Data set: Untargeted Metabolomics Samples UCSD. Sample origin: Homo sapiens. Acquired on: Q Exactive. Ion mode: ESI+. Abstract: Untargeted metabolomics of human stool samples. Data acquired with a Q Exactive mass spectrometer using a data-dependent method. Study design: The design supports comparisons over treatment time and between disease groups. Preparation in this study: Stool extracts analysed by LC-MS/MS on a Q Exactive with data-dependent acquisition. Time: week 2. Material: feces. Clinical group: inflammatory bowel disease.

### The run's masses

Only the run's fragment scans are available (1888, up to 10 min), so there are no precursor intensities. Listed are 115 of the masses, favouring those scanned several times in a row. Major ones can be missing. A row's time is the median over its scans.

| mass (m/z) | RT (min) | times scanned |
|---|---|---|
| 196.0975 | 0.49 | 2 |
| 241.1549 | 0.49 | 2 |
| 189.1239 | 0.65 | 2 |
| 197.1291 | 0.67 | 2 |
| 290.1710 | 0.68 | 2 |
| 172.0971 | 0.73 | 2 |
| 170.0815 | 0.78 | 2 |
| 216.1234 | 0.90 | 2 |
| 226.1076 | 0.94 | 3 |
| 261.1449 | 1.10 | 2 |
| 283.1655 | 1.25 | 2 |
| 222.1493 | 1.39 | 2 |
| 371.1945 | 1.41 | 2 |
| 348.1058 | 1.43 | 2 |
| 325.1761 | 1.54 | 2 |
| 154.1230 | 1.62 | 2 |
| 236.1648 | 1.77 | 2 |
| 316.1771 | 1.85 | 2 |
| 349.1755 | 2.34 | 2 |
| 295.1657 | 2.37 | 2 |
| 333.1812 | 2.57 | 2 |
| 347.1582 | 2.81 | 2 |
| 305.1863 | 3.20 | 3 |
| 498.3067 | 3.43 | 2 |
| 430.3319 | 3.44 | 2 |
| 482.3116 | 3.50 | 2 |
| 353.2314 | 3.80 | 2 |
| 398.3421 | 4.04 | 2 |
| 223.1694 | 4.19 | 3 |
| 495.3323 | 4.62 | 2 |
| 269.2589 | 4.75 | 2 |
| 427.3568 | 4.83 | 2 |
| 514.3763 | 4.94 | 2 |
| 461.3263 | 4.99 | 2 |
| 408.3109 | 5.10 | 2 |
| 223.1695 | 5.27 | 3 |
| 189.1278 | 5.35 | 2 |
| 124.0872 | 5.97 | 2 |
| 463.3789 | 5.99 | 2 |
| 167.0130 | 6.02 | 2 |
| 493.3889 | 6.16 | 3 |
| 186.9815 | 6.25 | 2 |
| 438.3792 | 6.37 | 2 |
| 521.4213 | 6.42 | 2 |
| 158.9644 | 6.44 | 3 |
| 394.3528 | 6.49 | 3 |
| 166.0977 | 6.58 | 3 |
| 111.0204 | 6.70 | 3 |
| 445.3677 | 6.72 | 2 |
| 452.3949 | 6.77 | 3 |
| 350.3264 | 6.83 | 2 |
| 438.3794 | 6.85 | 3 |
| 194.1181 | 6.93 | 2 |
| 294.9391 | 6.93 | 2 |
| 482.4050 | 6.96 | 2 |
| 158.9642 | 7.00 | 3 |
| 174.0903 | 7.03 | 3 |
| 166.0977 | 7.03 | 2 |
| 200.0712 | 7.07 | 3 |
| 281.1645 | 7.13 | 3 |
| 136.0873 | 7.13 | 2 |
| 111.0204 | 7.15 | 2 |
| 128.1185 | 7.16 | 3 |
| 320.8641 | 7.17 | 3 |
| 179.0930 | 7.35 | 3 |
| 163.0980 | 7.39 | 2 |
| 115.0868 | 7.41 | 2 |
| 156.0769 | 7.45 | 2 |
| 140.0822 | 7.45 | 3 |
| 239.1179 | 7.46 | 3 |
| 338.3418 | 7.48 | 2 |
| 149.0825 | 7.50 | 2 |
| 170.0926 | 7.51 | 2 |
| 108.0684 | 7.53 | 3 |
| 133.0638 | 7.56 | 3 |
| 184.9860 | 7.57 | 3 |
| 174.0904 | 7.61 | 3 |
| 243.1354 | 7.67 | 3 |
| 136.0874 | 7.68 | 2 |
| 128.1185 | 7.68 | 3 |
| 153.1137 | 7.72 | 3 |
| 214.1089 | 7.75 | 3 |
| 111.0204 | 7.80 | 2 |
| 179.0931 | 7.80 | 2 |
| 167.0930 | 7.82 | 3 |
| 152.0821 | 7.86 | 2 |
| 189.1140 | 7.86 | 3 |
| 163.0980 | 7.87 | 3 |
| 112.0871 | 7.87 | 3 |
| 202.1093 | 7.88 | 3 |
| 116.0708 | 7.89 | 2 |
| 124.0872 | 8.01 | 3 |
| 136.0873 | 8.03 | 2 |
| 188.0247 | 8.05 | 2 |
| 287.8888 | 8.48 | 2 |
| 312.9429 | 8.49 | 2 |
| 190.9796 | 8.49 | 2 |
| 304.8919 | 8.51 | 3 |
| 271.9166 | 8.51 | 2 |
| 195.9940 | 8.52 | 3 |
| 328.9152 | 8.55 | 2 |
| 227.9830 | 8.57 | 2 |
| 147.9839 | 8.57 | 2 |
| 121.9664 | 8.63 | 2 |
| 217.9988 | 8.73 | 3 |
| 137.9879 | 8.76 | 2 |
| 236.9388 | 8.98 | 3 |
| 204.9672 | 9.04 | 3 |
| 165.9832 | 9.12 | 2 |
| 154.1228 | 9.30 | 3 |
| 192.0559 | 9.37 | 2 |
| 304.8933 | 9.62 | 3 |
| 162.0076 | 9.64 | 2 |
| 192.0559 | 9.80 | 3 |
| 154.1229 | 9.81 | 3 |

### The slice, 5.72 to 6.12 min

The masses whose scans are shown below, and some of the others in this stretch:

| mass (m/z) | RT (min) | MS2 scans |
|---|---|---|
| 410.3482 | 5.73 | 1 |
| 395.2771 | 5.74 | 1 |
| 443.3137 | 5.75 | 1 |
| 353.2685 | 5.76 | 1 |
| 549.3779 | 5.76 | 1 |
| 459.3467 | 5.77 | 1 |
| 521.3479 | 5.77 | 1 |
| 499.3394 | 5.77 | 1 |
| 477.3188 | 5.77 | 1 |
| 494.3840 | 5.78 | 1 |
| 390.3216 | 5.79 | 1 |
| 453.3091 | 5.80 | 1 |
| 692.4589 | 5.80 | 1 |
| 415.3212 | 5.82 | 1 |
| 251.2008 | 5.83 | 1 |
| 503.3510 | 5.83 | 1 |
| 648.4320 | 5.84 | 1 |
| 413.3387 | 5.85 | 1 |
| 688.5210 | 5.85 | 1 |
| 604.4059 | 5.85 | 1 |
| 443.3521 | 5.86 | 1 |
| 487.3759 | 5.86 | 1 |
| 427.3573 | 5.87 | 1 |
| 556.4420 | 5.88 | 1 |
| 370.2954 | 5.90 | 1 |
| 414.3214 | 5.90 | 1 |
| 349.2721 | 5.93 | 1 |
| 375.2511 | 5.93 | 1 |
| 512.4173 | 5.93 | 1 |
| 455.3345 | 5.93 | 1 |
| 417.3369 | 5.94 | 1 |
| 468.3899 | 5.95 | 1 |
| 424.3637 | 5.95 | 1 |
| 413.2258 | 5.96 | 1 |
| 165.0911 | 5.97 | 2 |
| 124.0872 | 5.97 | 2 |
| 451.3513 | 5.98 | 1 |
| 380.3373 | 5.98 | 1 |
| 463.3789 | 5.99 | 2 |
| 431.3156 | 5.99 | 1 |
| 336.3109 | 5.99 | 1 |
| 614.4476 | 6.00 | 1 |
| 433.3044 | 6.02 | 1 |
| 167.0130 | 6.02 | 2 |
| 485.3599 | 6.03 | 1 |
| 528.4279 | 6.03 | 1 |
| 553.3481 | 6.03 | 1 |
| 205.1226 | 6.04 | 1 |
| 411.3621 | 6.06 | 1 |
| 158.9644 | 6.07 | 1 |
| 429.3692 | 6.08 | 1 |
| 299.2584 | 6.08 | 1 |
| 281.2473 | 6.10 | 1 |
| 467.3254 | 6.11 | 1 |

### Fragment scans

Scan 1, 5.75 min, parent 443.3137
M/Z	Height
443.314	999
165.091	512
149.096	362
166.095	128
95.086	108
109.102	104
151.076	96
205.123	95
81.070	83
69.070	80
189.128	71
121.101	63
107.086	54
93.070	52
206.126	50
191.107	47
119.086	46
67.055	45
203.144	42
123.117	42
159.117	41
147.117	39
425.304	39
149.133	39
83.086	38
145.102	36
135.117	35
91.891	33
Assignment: Tentative formulas, best first: C23H43N2O6+ 0.57; C26H44NaO4+ 0.31. Top candidate: [M+H]+ of C23H42N2O6. Under C23H43N2O6+: fragment formulas: 205.123 C13H17O2+, 203.144 C14H19O+, 191.107 C12H15O2+, 189.128 C13H17O+, 165.091 C10H13O2+, 159.117 C12H15+, 151.076 C9H11O2+, 149.133 C11H17+, 149.096 C10H13O+, 147.117 C11H15+, 145.102 C11H13+, 135.117 C10H15+, 123.117 C9H15+, 121.101 C9H13+, 119.086 C9H11+, 109.102 C8H13+, 107.086 C8H11+, 95.086 C7H11+, 93.070 C7H9+, 83.086 C6H11+, 81.070 C6H9+, 69.070 C5H9+, 67.055 C5H7+. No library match.

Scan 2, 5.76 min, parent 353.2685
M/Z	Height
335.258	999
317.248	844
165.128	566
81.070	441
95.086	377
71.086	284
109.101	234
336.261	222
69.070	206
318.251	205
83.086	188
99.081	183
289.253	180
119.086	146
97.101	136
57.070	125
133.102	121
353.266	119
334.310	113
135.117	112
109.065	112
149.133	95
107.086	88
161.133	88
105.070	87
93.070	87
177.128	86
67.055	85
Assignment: Ion C21H37O4+, likely [M+H]+ of C21H36O4; structure open. Confidence 0.91.
Annotated peaks: 57.070 C4H9+ | 67.055 C5H7+ | 69.070 C5H9+ | 71.086 C5H11+ | 81.070 C6H9+ | 83.086 C6H11+ | 93.070 C7H9+ | 95.086 C7H11+ | 97.101 C7H13+ | 99.081 C6H11O+ | 105.070 C8H9+ | 107.086 C8H11+ | 109.065 C7H9O+ | 109.101 C8H13+ | 119.086 C9H11+ | 133.102 C10H13+ | 135.117 C10H15+ | 149.133 C11H17+ | 161.133 C12H17+ (loss of C9H20O4) | 165.128 C11H17O+ (loss of C10H20O3) | 177.128 C12H17O+ (loss of C9H20O3) | 289.253 C20H33O+ (loss of CH2O2 + H2O) | 317.248 C21H33O2+ (loss of 2 H2O) | 335.258 C21H35O3+ (loss of H2O) | 353.266 precursor

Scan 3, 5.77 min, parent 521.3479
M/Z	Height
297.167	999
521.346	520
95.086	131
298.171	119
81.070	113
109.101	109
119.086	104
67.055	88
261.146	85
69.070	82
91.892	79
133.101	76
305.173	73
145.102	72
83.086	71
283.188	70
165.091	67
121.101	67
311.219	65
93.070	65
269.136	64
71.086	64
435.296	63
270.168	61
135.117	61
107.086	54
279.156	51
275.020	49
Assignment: Tentative composition C30H49O7+.

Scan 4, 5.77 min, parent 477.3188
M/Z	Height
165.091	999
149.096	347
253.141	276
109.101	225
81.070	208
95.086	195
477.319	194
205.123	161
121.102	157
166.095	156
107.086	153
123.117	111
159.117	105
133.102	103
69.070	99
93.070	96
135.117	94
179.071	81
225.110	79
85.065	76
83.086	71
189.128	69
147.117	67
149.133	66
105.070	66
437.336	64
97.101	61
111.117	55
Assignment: By mass alone: 159.117 C12H15+, 149.133 C11H17+, 149.096 C10H13O+, 147.117 C11H15+, 135.117 C10H15+, 133.102 C10H13+, 123.117 C9H15+, 121.102 C9H13+, 111.117 C8H15+, 109.101 C8H13+, 107.086 C8H11+, 105.070 C8H9+, 97.101 C7H13+, 95.086 C7H11+, 93.070 C7H9+, 85.065 C5H9O+, 83.086 C6H11+, 81.070 C6H9+, 69.070 C5H9+. No confident formula. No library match.

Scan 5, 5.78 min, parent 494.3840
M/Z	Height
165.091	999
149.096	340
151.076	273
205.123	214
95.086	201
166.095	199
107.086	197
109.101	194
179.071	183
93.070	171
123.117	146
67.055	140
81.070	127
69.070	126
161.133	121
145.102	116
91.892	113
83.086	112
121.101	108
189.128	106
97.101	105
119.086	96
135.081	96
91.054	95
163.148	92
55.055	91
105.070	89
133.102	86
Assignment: Tentative composition C29H52NO5+. Confidence 0.55.
Annotated peaks: 55.055 C4H7+ | 67.055 C5H7+ | 69.070 C5H9+ | 81.070 C6H9+ | 83.086 C6H11+ | 91.054 C7H7+ | 93.070 C7H9+ | 95.086 C7H11+ | 97.101 C7H13+ | 105.070 C8H9+ | 107.086 C8H11+ | 109.101 C8H13+ | 119.086 C9H11+ | 121.101 C9H13+ | 123.117 C9H15+ | 133.102 C10H13+ | 135.081 C9H11O+ | 145.102 C11H13+ | 149.096 C10H13O+ | 151.076 C9H11O2+ | 161.133 C12H17+ | 163.148 C12H19+ | 165.091 C10H13O2+ | 179.071 C10H11O3+ | 189.128 C13H17O+ | 205.123 C13H17O2+

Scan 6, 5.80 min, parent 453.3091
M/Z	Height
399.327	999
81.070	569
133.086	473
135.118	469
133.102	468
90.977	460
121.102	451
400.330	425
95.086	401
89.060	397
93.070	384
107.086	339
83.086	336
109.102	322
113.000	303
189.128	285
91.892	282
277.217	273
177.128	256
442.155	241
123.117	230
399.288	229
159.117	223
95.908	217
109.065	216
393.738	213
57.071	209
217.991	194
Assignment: By mass alone: 159.117 C12H15+, 135.118 C10H15+, 133.102 C10H13+, 133.086 C6H13O3+, 123.117 C9H15+, 121.102 C9H13+, 109.102 C8H13+, 109.065 C7H9O+, 107.086 C8H11+, 95.086 C7H11+, 93.070 C7H9+, 89.060 C4H9O2+, 83.086 C6H11+, 81.070 C6H9+, 57.071 C4H9+. Often a marker: 133.086 (polyethylene glycol unit), 89.060 (polyethylene glycol unit); isomers are possible. No confident formula. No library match.

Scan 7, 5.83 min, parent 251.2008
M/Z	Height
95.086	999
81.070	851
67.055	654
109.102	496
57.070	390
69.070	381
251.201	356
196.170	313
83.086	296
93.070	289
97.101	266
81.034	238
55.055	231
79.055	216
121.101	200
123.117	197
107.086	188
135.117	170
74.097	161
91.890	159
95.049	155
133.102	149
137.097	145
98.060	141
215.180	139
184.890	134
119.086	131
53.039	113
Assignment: Ion formula C16H27O2+; adduct and structure open. Confidence 1.00.
Annotated peaks: 53.039 C4H5+ (loss of C12H22O2) | 55.055 C4H7+ (loss of C12H20O2) | 57.070 C4H9+ (loss of C12H18O2) | 67.055 C5H7+ (loss of C11H20O2) | 69.070 C5H9+ (loss of C11H18O2) | 79.055 C6H7+ (loss of C10H20O2) | 81.034 C5H5O+ (loss of C11H22O) | 81.070 C6H9+ (loss of C10H18O2) | 83.086 C6H11+ (loss of C10H16O2) | 93.070 C7H9+ (loss of C9H18O2) | 95.049 C6H7O+ (loss of C10H20O) | 95.086 C7H11+ (loss of C9H16O2) | 97.101 C7H13+ (loss of C9H14O2) | 107.086 C8H11+ (loss of C8H16O2) | 109.102 C8H13+ (loss of C8H14O2) | 119.086 C9H11+ (loss of C7H16O2) | 121.101 C9H13+ (loss of C7H14O2) | 123.117 C9H15+ (loss of C7H12O2) | 133.102 C10H13+ (loss of C6H14O2) | 135.117 C10H15+ (loss of C6H12O2) | 137.097 C9H13O+ (loss of C7H14O) | 215.180 C16H23+ (loss of 2 H2O) | 251.201 precursor

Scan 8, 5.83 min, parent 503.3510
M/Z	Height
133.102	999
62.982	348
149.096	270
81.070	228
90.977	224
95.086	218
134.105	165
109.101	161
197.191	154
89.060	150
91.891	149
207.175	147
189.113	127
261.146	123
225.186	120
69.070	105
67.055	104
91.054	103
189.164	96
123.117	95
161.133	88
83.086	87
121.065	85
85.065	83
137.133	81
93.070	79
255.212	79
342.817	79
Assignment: By mass alone: 161.133 C12H17+, 149.096 C10H13O+, 137.133 C10H17+, 133.102 C10H13+, 123.117 C9H15+, 121.065 C8H9O+, 109.101 C8H13+, 95.086 C7H11+, 93.070 C7H9+, 91.054 C7H7+, 89.060 C4H9O2+, 85.065 C5H9O+, 83.086 C6H11+, 81.070 C6H9+, 69.070 C5H9+, 67.055 C5H7+. Often a marker: 89.060 (polyethylene glycol unit); isomers are possible. No confident formula. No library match.

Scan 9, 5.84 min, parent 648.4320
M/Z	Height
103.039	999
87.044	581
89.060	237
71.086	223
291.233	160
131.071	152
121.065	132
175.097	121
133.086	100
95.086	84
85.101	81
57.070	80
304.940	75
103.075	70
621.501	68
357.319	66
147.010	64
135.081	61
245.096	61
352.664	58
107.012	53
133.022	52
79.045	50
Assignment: Ion C33H62NO11+, likely [M+NH4]+ of C33H58O11; structure open. Confidence 0.97.
Annotated peaks: 57.070 C4H9+ | 71.086 C5H11+ | 85.101 C6H13+ | 87.044 C4H7O2+ | 89.060 C4H9O2+ | 95.086 C7H11+ | 103.039 C4H7O3+ | 103.075 C5H11O2+ | 121.065 C8H9O+ | 131.071 C6H11O3+ | 133.086 C6H13O3+ | 135.081 C9H11O+ | 175.097 C8H15O4+ | 245.096 C18H13O+ | 291.233 C19H31O2+
Candidates for C33H58O11 [M+NH4]+, with the chance of each: CCCCCCCCCc1ccc(OCCOCCOCCOCCOCCOCCOCCOCCOCC(=O)O)cc1 (in silico), p=20% | CCC(C)CCC(CC)c1ccc(OCCOCCOCCOCCOCCOCCOCCOCCOCC(=O)O)cc1, p=4% | something else, p=76%

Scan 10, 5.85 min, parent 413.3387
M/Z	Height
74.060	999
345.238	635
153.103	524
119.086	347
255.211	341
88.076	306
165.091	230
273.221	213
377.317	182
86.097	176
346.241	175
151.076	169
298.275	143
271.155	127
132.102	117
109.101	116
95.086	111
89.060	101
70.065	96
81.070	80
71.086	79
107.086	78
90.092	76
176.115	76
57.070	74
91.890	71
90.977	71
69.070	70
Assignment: Losses from the precursor: 2 H2O to 377.317. By mass alone: 153.103 C8H13N2O+, 132.102 C6H14NO2+, 119.086 C9H11+, 109.101 C8H13+, 107.086 C8H11+, 95.086 C7H11+, 90.092 C4H12NO+, 89.060 C4H9O2+, 88.076 C4H10NO+, 86.097 C5H12N+, 81.070 C6H9+, 74.060 C3H8NO+, 71.086 C5H11+, 70.065 C4H8N+, 69.070 C5H9+, 57.070 C4H9+. Often a marker: 86.097 (leucine or isoleucine immonium); isomers are possible. No confident formula. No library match.

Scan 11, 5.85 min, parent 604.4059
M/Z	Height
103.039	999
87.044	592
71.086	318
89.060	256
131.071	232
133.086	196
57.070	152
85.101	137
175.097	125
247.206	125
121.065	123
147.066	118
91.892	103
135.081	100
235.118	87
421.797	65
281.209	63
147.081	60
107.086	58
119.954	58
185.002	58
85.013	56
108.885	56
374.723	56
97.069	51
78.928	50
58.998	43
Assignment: Ion C31H58NO10+, likely [M+NH4]+ of C31H54O10; structure open. Confidence 0.94.
Annotated peaks: 57.070 C4H9+ | 71.086 C5H11+ | 85.101 C6H13+ | 87.044 C4H7O2+ | 89.060 C4H9O2+ | 103.039 C4H7O3+ | 107.086 C8H11+ | 121.065 C8H9O+ | 131.071 C6H11O3+ | 133.086 C6H13O3+ | 135.081 C9H11O+ | 147.066 C6H11O4+ | 147.081 C10H11O+ | 175.097 C8H15O4+ | 235.118 C10H19O6+ | 247.206 C17H27O+
Candidates for C31H54O10 [M+NH4]+, with the chance of each: CCCCCCCCCc1ccc(OCCOCCOCCOCCOCCOCCOCCOCC(=O)O)cc1, p=50% | CCC(C)CCC(CC)c1ccc(OCCOCCOCCOCCOCCOCCOCCOCC(=O)O)cc1, p=7% | something else, p=43%

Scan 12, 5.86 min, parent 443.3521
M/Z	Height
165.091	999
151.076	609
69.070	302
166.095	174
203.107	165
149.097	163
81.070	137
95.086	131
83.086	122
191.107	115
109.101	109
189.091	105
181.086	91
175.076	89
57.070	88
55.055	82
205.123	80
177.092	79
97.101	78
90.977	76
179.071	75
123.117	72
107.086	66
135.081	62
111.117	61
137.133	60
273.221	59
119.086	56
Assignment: Ion formula C29H47O3+; adduct and structure open. Confidence 1.00.
Annotated peaks: 55.055 C4H7+ | 57.070 C4H9+ | 69.070 C5H9+ | 81.070 C6H9+ | 83.086 C6H11+ | 95.086 C7H11+ | 97.101 C7H13+ | 107.086 C8H11+ | 109.101 C8H13+ | 111.117 C8H15+ | 119.086 C9H11+ | 123.117 C9H15+ | 135.081 C9H11O+ | 137.133 C10H17+ | 149.097 C10H13O+ | 151.076 C9H11O2+ | 165.091 C10H13O2+ | 175.076 C11H11O2+ | 177.092 C11H13O2+ | 179.071 C10H11O3+ | 181.086 C10H13O3+ | 189.091 C12H13O2+ | 191.107 C12H15O2+ | 203.107 C13H15O2+ | 205.123 C13H17O2+ | 273.221 C19H29O+ (loss of C10H18O2)

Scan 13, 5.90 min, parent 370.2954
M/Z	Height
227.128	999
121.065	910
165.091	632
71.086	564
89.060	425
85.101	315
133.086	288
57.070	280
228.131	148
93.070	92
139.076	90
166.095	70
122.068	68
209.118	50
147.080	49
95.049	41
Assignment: Ion C21H40NO4+, likely [M+NH4]+ of C21H36O4; structure open. Confidence 0.96.
Annotated peaks: 57.070 C4H9+ | 71.086 C5H11+ | 85.101 C6H13+ | 93.070 C7H9+ | 95.049 C6H7O+ | 121.065 C8H9O+ | 139.076 C8H11O2+ | 147.080 C10H11O+ | 165.091 C10H13O2+ | 227.128 C12H19O4+ (loss of C9H21N)
Candidates for C21H36O4 [M+NH4]+, with the chance of each: CCCCCCC(C)(C)c1ccc(OCCOCCOCCO)cc1, p=29% | something else, p=71%

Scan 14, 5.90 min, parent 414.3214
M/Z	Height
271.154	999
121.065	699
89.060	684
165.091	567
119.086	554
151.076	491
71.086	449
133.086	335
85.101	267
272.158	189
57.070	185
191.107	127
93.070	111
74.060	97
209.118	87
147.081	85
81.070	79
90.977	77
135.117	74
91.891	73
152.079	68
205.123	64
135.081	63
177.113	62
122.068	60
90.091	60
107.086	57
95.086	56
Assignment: Ion formula C23H44NO5+; adduct and structure open. Confidence 1.00.
Annotated peaks: 57.070 C4H9+ | 71.086 C5H11+ | 81.070 C6H9+ | 85.101 C6H13+ | 93.070 C7H9+ | 95.086 C7H11+ | 107.086 C8H11+ | 119.086 C9H11+ | 121.065 C8H9O+ | 135.081 C9H11O+ | 135.117 C10H15+ | 147.081 C10H11O+ | 151.076 C9H11O2+ | 165.091 C10H13O2+ | 191.107 C12H15O2+ | 205.123 C13H17O2+ | 209.118 C12H17O3+ | 271.154 C14H23O5+ (loss of C9H21N)

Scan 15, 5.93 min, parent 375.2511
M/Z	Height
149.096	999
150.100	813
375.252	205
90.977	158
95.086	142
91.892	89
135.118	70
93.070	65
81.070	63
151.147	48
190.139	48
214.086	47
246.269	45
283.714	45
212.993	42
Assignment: Elutes with scan 13, and together they fit one molecule, C21H36O4, as [M+NH4]+ there and [M+Na]+ here. The ion is then C21H36NaO4+.
Annotated peaks: 81.070 C6H9+ | 93.070 C7H9+ | 95.086 C7H11+ | 135.118 C10H15+ | 149.096 C10H13O+ | 151.147 C11H19+ | 375.252 precursor

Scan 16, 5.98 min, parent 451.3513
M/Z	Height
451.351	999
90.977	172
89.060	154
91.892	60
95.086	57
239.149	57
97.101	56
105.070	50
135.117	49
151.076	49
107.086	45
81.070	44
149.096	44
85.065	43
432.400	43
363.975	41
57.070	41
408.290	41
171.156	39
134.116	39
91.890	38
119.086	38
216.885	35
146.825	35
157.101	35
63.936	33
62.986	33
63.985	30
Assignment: By mass alone: 151.076 C9H11O2+, 135.117 C10H15+, 119.086 C9H11+, 107.086 C8H11+, 105.070 C8H9+, 97.101 C7H13+, 95.086 C7H11+, 89.060 C4H9O2+, 85.065 C5H9O+, 81.070 C6H9+, 57.070 C4H9+. Often a marker: 89.060 (polyethylene glycol unit); isomers are possible. No confident formula. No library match.

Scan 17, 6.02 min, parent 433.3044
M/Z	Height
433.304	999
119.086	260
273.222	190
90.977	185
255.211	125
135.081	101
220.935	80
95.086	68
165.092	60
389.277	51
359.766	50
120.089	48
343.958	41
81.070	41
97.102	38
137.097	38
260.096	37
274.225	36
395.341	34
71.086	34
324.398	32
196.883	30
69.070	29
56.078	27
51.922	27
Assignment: By mass alone: 165.092 C10H13O2+, 135.081 C9H11O+, 119.086 C9H11+, 97.102 C7H13+, 95.086 C7H11+, 81.070 C6H9+, 71.086 C5H11+, 69.070 C5H9+. No confident formula. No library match.

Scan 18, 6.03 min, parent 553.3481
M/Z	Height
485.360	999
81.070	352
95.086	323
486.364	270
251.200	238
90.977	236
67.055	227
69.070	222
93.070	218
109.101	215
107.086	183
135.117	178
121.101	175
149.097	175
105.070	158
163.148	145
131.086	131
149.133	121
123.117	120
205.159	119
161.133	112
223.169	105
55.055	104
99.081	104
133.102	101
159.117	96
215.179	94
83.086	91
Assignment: By mass alone: 163.148 C12H19+, 161.133 C12H17+, 159.117 C12H15+, 149.133 C11H17+, 149.097 C10H13O+, 135.117 C10H15+, 133.102 C10H13+, 131.086 C10H11+, 123.117 C9H15+, 121.101 C9H13+, 109.101 C8H13+, 107.086 C8H11+, 105.070 C8H9+, 99.081 C6H11O+, 95.086 C7H11+, 93.070 C7H9+, 83.086 C6H11+, 81.070 C6H9+, 69.070 C5H9+, 67.055 C5H7+, 55.055 C4H7+. Tentative formulas, best first: C29H49N2O8+ 0.30. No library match.

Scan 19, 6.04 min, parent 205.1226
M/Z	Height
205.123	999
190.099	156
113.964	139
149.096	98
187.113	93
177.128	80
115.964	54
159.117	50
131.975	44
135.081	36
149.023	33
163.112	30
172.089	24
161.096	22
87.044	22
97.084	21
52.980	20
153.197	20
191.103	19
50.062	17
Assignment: Ion C13H17O2+, likely [M+H]+ of C13H16O2; structure open. Confidence 0.88.
Annotated peaks: 87.044 C4H7O2+ (loss of C9H10) | 135.081 C9H11O+ (loss of C4H6O) | 149.096 C10H13O+ (loss of C3H4O) | 159.117 C12H15+ (loss of CH2O2) | 161.096 C11H13O+ (loss of C2H4O) | 163.112 C11H15O+ (loss of C2H2O) | 172.089 C12H12O+• | 177.128 C12H17O+ (loss of CO) | 187.113 C13H15O+ (loss of H2O) | 190.099 C12H14O2+• | 205.123 precursor
Candidates for C13H16O2 [M+H]+, with the chance of each: 2,5,7,8-tetramethyl-2H-chromen-6-ol, Cc1c(C)c2c(c(C)c1O)C=CC(C)O2, p=24% | 5-methoxy-2,6,7-trimethyl-2,3-dihydroinden-1-one, COc1cc2c(c(C)c1C)C(=O)C(C)C2, p=6% | something else, p=70%

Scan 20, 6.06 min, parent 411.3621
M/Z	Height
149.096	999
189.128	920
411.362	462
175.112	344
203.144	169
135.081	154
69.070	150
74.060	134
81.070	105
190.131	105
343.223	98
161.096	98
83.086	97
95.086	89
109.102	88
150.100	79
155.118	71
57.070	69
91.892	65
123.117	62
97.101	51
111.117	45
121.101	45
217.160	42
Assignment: [M+H]+ of C29H46O; a weak lead is CC(C)=CCCC(C)CCCC(C)=CCCC1(C)CCc2cc(C)c(C)c(C)c2O1 or something close to it. Confidence 0.51. Class: Prenol lipids.
Annotated peaks: 57.070 C4H9+ | 69.070 C5H9+ | 81.070 C6H9+ | 83.086 C6H11+ | 95.086 C7H11+ | 97.101 C7H13+ | 109.102 C8H13+ | 111.117 C8H15+ | 121.101 C9H13+ | 123.117 C9H15+ | 135.081 C9H11O+ | 149.096 C10H13O+ | 161.096 C11H13O+ | 175.112 C12H15O+ | 189.128 C13H17O+ | 203.144 C14H19O+ | 217.160 C15H21O+ (loss of C14H26) | 411.362 precursor
Candidates, with the chance of each: CC(C)=CCCC(C)CCCC(C)=CCCC1(C)CCc2cc(C)c(C)c(C)c2O1 as [M+H]+, p=9% | CC(C)=CCCC(C)CCCC(C)CCCC1(C)CCc2c(C)c(O)c(C)c(C)c2O1 as [M+H-H2O]+, p=6% | CC(C)=CCCC(C)CCCC(C)=CCCC1(C)CCc2c(C)cc(C)c(C)c2O1 as [M+H]+ (in silico), p=3% | something else, p=82%

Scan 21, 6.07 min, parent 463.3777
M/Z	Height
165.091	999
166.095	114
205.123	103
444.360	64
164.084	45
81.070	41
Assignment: Ion C29H51O4+, likely [M+H]+ of C29H50O4; structure open. Confidence 0.96.
Annotated peaks: 81.070 C6H9+ | 165.091 C10H13O2+ | 205.123 C13H17O2+

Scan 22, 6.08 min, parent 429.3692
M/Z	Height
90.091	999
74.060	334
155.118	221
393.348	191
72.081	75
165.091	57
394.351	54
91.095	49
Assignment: Ion C24H49N2O4+, likely [M+H]+ of C24H48N2O4; structure open. Confidence 0.97.
Annotated peaks: 72.081 C4H10N+ | 74.060 C3H8NO+ | 90.091 C4H12NO+ | 155.118 C8H15N2O+ | 165.091 C10H13O2+ | 393.348 C24H45N2O2+ (loss of 2 H2O)

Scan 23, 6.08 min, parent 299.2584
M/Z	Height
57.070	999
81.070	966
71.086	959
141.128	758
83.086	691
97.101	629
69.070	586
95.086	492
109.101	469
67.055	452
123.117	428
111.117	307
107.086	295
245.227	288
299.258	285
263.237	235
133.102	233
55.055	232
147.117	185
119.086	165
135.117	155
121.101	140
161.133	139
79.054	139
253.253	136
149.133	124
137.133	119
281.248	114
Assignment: Ion formula C18H35O3+; adduct and structure open. Confidence 1.00. Class: Fatty Acyls.
Annotated peaks: 55.055 C4H7+ | 57.070 C4H9+ | 67.055 C5H7+ | 69.070 C5H9+ | 71.086 C5H11+ | 79.054 C6H7+ | 81.070 C6H9+ | 83.086 C6H11+ | 95.086 C7H11+ | 97.101 C7H13+ | 107.086 C8H11+ | 109.101 C8H13+ (loss of C10H22O3) | 111.117 C8H15+ (loss of C10H20O3) | 119.086 C9H11+ | 121.101 C9H13+ | 123.117 C9H15+ (loss of C9H20O3) | 133.102 C10H13+ | 135.117 C10H15+ | 137.133 C10H17+ (loss of C8H18O3) | 141.128 C9H17O+ (loss of C9H18O2) | 147.117 C11H15+ | 149.133 C11H17+ | 161.133 C12H17+ | 245.227 C18H29+ (loss of 3 H2O) | 253.253 C17H33O+ (loss of CH2O2) | 263.237 C18H31O+ (loss of 2 H2O) | 281.248 C18H33O2+ (loss of H2O) | 299.258 precursor

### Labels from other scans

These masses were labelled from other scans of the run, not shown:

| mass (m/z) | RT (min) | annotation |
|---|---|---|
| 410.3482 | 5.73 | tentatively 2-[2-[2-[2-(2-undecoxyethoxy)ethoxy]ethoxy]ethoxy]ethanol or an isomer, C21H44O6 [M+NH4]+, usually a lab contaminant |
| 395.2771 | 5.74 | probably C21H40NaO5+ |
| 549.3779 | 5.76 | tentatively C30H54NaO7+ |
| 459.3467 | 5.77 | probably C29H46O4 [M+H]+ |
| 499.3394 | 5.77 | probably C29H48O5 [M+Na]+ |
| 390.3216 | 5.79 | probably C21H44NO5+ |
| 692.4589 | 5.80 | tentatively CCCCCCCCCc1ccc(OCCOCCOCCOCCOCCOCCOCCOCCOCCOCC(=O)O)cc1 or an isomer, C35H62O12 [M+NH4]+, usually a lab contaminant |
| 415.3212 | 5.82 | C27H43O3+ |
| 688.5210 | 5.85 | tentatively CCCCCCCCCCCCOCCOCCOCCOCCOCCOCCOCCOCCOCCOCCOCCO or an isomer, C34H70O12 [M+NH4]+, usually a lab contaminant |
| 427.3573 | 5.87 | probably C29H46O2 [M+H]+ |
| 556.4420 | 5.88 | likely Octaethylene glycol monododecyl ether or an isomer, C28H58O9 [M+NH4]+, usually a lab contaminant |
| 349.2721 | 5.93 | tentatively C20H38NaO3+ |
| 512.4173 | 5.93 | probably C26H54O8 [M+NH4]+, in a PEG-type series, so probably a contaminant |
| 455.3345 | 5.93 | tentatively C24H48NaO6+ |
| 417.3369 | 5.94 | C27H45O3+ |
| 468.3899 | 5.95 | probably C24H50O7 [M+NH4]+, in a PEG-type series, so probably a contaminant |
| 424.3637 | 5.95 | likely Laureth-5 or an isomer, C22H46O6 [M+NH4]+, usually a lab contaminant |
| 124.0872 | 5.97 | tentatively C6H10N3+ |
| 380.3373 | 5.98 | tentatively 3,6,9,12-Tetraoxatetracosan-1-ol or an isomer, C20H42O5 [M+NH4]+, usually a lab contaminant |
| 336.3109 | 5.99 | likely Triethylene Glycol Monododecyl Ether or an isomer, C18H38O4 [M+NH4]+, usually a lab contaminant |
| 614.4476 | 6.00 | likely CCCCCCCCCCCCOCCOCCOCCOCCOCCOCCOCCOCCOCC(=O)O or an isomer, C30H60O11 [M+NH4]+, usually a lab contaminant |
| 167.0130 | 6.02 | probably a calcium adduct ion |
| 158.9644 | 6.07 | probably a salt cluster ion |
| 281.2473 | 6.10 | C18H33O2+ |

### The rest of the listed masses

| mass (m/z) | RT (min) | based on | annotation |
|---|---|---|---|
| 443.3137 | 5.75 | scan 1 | not assigned |
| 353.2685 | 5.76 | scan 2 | probably C21H36O4 [M+H]+ |
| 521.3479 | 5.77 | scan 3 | tentatively C30H49O7+ |
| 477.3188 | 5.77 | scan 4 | not assigned |
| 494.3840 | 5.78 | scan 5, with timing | probably [M+NH4]+ of the molecule that gives 499.3394 (C29H48O5) |
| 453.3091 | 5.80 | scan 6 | not assigned |
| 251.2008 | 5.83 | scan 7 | C16H27O2+ |
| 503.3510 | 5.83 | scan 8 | not assigned |
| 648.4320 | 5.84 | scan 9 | probably C33H58O11 [M+NH4]+ |
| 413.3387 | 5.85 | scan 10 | not assigned |
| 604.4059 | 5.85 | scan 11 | probably C31H54O10 [M+NH4]+ |
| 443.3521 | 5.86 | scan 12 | C29H47O3+ |
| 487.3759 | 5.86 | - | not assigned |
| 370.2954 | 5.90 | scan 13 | probably C21H36O4 [M+NH4]+ |
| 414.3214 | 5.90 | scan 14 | C23H44NO5+ |
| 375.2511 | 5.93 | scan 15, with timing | probably [M+Na]+ of the molecule that gives 370.2954 (C21H36O4) |
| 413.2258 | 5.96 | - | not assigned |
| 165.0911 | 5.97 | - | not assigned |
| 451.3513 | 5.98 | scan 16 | not assigned |
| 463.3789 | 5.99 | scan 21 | probably C29H50O4 [M+H]+ |
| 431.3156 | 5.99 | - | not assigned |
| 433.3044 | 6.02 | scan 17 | not assigned |
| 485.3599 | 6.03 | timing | probably [M+Na]+ of the molecule that gives 463.3789 (C29H50O4) |
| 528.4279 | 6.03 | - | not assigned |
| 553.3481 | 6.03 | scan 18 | not assigned |
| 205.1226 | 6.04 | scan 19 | probably C13H16O2 [M+H]+ |
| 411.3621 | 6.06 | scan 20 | tentatively CC(C)=CCCC(C)CCCC(C)=CCCC1(C)CCc2cc(C)c(C)c(C)c2O1 or an isomer, C29H46O [M+H]+ |
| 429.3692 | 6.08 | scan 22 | probably C24H48N2O4 [M+H]+ |
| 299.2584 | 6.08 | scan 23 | C18H35O3+ |
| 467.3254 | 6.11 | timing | probably [M+K]+ of the molecule that gives 429.3692 (C24H48N2O4) |

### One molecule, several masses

- At 5.77 min, 2 masses probably come from one molecule, C29H48O5: 499.3394 [M+Na]+ and 494.3840 [M+NH4]+.
- At 5.90 min, 2 masses probably come from one molecule, C21H36O4: 370.2954 [M+NH4]+ and 375.2511 [M+Na]+.
- At 5.99 min, 2 masses probably come from one molecule, C29H50O4: 463.3789 [M+H]+ and 485.3599 [M+Na]+.
- At 6.08 min, 2 masses probably come from one molecule, C24H48N2O4: 429.3692 [M+H]+ and 467.3254 [M+K]+.